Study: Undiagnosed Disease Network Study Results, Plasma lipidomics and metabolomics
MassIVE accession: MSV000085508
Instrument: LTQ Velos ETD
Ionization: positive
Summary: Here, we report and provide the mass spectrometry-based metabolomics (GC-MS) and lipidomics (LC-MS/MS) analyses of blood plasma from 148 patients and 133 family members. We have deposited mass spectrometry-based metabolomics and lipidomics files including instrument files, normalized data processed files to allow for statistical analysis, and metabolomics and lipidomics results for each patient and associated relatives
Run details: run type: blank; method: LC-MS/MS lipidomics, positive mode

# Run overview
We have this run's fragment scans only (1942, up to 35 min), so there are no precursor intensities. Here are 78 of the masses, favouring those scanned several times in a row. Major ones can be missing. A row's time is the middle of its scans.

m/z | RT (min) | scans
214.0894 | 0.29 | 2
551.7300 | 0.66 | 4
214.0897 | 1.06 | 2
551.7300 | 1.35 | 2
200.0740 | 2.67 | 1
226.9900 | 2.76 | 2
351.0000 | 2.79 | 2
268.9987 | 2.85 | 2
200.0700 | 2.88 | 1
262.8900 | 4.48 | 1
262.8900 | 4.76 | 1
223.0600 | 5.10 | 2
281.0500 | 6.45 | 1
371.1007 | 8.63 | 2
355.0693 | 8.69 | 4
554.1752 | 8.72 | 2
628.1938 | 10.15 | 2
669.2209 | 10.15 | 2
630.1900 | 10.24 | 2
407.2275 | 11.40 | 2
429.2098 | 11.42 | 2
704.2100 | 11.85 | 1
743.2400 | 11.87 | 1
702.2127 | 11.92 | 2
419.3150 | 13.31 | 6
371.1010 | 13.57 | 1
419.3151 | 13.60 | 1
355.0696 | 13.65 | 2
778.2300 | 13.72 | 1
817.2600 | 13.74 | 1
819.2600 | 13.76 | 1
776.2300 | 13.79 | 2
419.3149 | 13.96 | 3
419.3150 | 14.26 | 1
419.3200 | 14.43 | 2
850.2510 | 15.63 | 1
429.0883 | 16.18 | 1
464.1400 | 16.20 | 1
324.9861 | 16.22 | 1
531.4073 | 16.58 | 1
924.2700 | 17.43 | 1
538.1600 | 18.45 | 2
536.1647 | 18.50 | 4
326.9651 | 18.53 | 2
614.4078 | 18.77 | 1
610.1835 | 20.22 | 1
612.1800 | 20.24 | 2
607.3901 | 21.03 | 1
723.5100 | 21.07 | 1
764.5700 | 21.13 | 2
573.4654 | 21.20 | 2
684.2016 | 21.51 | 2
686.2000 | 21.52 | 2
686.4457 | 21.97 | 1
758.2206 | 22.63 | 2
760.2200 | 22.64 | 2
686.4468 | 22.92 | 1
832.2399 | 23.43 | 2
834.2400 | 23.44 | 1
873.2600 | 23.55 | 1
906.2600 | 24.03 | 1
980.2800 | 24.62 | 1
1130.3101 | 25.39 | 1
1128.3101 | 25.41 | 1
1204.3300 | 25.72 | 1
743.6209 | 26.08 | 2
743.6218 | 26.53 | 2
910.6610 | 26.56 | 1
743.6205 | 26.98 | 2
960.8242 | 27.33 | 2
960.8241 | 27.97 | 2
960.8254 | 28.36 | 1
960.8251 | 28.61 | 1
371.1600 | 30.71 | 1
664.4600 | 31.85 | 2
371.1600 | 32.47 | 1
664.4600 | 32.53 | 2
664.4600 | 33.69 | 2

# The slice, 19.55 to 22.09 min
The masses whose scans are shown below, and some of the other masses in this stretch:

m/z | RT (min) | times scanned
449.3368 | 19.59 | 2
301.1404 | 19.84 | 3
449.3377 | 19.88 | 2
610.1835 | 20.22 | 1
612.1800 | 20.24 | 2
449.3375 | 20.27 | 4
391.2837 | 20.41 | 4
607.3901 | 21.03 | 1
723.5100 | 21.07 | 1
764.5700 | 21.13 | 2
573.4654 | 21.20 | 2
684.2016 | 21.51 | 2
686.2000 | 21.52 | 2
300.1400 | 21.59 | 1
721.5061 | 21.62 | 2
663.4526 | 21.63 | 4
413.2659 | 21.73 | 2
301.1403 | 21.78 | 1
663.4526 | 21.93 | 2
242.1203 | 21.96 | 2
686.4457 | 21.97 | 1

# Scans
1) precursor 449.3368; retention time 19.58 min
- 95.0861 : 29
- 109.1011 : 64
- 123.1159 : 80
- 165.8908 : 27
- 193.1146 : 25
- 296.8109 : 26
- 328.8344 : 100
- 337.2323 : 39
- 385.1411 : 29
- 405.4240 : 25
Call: Ion formula probably C26H45N2O4+. This scan alone may not settle the call.

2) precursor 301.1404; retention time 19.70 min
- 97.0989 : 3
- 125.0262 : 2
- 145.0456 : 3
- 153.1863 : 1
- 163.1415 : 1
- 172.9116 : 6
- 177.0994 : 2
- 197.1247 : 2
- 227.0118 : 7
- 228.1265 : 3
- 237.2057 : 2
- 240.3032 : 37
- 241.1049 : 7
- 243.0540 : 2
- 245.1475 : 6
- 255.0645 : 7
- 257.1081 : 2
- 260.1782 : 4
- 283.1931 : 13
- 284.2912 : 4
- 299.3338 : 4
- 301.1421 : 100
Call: Ion formula probably C16H22NaO4+. Another ion of the same compound would help confirm this.

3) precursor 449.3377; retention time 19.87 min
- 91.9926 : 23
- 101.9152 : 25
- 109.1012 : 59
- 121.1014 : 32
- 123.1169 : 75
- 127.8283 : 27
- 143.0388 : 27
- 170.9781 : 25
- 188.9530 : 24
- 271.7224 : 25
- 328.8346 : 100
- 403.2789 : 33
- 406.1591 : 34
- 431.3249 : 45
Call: Ion formula probably C26H45N2O4+. This scan alone may not settle the call.

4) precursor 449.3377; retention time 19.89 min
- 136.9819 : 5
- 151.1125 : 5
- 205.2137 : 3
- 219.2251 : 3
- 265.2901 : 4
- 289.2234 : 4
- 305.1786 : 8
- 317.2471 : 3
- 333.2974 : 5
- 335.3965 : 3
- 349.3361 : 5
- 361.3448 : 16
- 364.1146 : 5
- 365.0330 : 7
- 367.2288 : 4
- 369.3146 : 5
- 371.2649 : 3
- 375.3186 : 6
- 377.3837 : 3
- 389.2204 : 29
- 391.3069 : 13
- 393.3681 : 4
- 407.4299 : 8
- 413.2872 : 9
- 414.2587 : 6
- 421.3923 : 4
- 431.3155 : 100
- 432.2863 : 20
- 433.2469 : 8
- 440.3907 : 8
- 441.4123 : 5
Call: Ion formula probably C26H45N2O4+. This scan alone may not settle the call. Much of the strong signal is not assigned to this ion.

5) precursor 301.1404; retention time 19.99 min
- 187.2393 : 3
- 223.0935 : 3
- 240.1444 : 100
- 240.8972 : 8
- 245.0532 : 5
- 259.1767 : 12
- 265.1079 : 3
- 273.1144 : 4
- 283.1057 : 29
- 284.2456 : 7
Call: Composition C16H22NaO4+; not identified further. Another ion of the same compound would help confirm this.

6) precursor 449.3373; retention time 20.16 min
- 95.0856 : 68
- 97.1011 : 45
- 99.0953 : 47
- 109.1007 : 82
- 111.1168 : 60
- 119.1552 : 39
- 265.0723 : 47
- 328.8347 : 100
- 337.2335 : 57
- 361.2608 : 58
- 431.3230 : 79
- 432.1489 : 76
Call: Ion formula probably C26H45N2O4+. This scan alone may not settle the call.

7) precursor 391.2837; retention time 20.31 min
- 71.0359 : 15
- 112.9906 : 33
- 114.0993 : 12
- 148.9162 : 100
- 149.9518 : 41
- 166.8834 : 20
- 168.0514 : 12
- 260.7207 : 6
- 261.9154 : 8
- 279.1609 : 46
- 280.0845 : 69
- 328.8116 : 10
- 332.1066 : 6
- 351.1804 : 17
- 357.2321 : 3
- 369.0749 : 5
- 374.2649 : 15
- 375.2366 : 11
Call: Ion formula probably C24H39O4+. This scan alone may not settle the call. Much of the strong signal is not assigned to this ion.

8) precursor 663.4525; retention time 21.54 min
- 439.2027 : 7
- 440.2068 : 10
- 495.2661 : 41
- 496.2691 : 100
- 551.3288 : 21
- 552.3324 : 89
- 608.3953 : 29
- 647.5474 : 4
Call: Likely Tris(2,4-di-tert-butylphenyl)phosphate, CC(C)(C)c1ccc(OP(=O)(Oc2ccc(C(C)(C)C)cc2C(C)(C)C)Oc2ccc(C(C)(C)C)cc2C(C)(C)C)c(C(C)(C)C)c1 (C42H63O4P, [M+H]+).
Chance of each structure for C42H63O4P [M+H]+: Tris(2,4-di-tert-butylphenyl)phosphate, CC(C)(C)c1ccc(OP(=O)(Oc2ccc(C(C)(C)C)cc2C(C)(C)C)Oc2ccc(C(C)(C)C)cc2C(C)(C)C)c(C(C)(C)C)c1 82%; something else 18%
Assigned peaks: 439.2027 = C26H32O4P+; 495.2661 = C30H40O4P+ (loss of C12H24); 551.3288 = C34H48O4P+ (loss of C8H16); 552.3324 = C34H49O4P+•; 608.3953 = C38H57O4P+•

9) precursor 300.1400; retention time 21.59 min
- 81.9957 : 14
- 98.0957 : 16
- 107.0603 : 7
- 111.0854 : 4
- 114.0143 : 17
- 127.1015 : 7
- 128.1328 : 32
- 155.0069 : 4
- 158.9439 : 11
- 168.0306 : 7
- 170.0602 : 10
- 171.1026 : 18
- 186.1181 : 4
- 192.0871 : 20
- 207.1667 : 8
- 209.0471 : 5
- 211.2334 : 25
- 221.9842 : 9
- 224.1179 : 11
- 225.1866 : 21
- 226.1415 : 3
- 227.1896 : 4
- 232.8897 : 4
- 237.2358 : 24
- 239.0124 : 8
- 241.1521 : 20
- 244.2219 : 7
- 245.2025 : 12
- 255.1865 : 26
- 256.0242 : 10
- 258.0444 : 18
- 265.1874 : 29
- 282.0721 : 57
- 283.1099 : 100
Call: By mass alone: 98.0957 C6H12N+. No confident formula. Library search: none.

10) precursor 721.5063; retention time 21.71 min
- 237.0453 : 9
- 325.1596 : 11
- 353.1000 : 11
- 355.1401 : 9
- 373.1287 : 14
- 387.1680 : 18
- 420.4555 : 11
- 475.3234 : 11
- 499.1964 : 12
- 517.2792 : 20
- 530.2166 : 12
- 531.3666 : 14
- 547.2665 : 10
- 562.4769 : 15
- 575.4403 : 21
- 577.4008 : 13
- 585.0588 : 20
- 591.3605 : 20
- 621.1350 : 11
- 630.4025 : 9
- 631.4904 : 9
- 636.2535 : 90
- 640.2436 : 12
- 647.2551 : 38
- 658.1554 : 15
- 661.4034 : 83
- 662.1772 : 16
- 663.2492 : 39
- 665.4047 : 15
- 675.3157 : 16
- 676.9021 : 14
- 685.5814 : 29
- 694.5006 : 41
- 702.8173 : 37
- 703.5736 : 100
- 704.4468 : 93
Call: Ion formula probably C38H73O12+. This scan alone may not settle the call. Much of the strong signal is not assigned to this ion.

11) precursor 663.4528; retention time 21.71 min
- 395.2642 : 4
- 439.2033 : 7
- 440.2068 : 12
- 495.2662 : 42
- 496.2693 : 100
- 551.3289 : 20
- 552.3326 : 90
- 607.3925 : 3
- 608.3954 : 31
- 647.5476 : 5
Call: Likely Tris(2,4-di-tert-butylphenyl)phosphate, CC(C)(C)c1ccc(OP(=O)(Oc2ccc(C(C)(C)C)cc2C(C)(C)C)Oc2ccc(C(C)(C)C)cc2C(C)(C)C)c(C(C)(C)C)c1 (C42H63O4P, [M+H]+).
Chance of each structure for C42H63O4P [M+H]+: Tris(2,4-di-tert-butylphenyl)phosphate, CC(C)(C)c1ccc(OP(=O)(Oc2ccc(C(C)(C)C)cc2C(C)(C)C)Oc2ccc(C(C)(C)C)cc2C(C)(C)C)c(C(C)(C)C)c1 81%; something else 19%
Assigned peaks: 439.2033 = C26H32O4P+; 495.2662 = C30H40O4P+ (loss of C12H24); 551.3289 = C34H48O4P+ (loss of C8H16); 552.3326 = C34H49O4P+•; 608.3954 = C38H57O4P+•

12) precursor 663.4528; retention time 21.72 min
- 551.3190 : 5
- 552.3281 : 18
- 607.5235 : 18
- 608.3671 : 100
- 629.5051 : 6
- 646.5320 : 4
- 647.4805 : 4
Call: Composition C42H64O4P+; not identified further. This scan alone may not settle the call. Much of the strong signal is not assigned to this ion.

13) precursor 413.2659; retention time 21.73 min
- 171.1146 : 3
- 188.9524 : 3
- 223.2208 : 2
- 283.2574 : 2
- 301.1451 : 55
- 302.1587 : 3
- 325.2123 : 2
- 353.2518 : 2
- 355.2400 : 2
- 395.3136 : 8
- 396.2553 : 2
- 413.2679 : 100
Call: Ion formula probably C24H38NaO4+.

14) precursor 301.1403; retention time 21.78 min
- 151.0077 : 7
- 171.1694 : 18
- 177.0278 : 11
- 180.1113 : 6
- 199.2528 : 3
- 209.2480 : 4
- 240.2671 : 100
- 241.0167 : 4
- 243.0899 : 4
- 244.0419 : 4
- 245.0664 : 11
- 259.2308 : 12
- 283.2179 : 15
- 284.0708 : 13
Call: Ion formula probably C16H22NaO4+. This scan alone may not settle the call.

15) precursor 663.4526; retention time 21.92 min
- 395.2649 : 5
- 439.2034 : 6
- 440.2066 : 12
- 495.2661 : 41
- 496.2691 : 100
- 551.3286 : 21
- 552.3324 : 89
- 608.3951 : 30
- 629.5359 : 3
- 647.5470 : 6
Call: Likely Tris(2,4-di-tert-butylphenyl)phosphate, CC(C)(C)c1ccc(OP(=O)(Oc2ccc(C(C)(C)C)cc2C(C)(C)C)Oc2ccc(C(C)(C)C)cc2C(C)(C)C)c(C(C)(C)C)c1 (C42H63O4P, [M+H]+).
Chance of each structure for C42H63O4P [M+H]+: Tris(2,4-di-tert-butylphenyl)phosphate, CC(C)(C)c1ccc(OP(=O)(Oc2ccc(C(C)(C)C)cc2C(C)(C)C)Oc2ccc(C(C)(C)C)cc2C(C)(C)C)c(C(C)(C)C)c1 81%; something else 19%
Assigned peaks: 439.2034 = C26H32O4P+; 495.2661 = C30H40O4P+ (loss of C12H24); 551.3286 = C34H48O4P+ (loss of C8H16); 552.3324 = C34H49O4P+•; 608.3951 = C38H57O4P+•

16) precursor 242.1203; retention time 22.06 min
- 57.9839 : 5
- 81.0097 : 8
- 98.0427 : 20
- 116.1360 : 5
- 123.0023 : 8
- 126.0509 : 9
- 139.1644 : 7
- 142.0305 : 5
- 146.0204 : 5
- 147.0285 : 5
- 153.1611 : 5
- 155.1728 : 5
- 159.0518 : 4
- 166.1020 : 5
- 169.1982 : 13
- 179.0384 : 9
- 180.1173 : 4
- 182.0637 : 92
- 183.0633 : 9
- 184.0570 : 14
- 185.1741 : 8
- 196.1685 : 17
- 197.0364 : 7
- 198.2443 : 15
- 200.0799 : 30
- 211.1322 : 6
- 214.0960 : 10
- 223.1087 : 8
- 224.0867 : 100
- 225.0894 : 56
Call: Ion formula probably C12H20NO2S+.
Chance of each structure for C12H19NO2S [M+H]+: CCSc1cc(OC)c(CCN)cc1OC 46%; something else 54%
Assigned peaks: 182.0637 = C9H12NOS+ (loss of C3H8O); 224.0867 = C12H16O2S+•

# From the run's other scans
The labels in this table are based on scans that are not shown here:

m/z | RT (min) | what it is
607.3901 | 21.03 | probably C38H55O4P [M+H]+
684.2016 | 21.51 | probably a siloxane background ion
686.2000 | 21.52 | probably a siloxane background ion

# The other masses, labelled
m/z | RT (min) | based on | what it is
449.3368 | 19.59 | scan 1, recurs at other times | tentatively C26H45N2O4+ (perhaps background, or a peak's tail)
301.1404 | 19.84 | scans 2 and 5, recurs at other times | tentatively C16H22NaO4+ (perhaps background, or a peak's tail)
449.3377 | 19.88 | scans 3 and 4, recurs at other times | tentatively C26H45N2O4+ (perhaps background, or a peak's tail)
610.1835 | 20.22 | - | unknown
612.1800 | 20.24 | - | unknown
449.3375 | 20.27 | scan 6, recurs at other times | tentatively C26H45N2O4+ (perhaps background, or a peak's tail)
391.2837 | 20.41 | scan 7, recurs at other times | tentatively C24H39O4+ (the spectrum may be mixed) (perhaps background, or a peak's tail)
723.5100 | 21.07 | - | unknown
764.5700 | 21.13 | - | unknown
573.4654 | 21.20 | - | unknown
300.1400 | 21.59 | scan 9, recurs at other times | unknown (perhaps background, or a peak's tail)
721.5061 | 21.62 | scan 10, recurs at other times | tentatively C38H73O12+ (the spectrum may be mixed) (perhaps background, or a peak's tail)
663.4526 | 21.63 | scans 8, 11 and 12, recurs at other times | likely Tris(2,4-di-tert-butylphenyl)phosphate, C42H63O4P [M+H]+, usually a lab contaminant (perhaps background, or a peak's tail)
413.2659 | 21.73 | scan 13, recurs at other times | tentatively C24H38NaO4+ (perhaps background, or a peak's tail)
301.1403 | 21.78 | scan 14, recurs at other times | tentatively C16H22NaO4+ (perhaps background, or a peak's tail)
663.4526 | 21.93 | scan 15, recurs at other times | likely Tris(2,4-di-tert-butylphenyl)phosphate, C42H63O4P [M+H]+, usually a lab contaminant (perhaps background, or a peak's tail)
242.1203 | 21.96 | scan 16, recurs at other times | tentatively C12H20NO2S+ (perhaps background, or a peak's tail)
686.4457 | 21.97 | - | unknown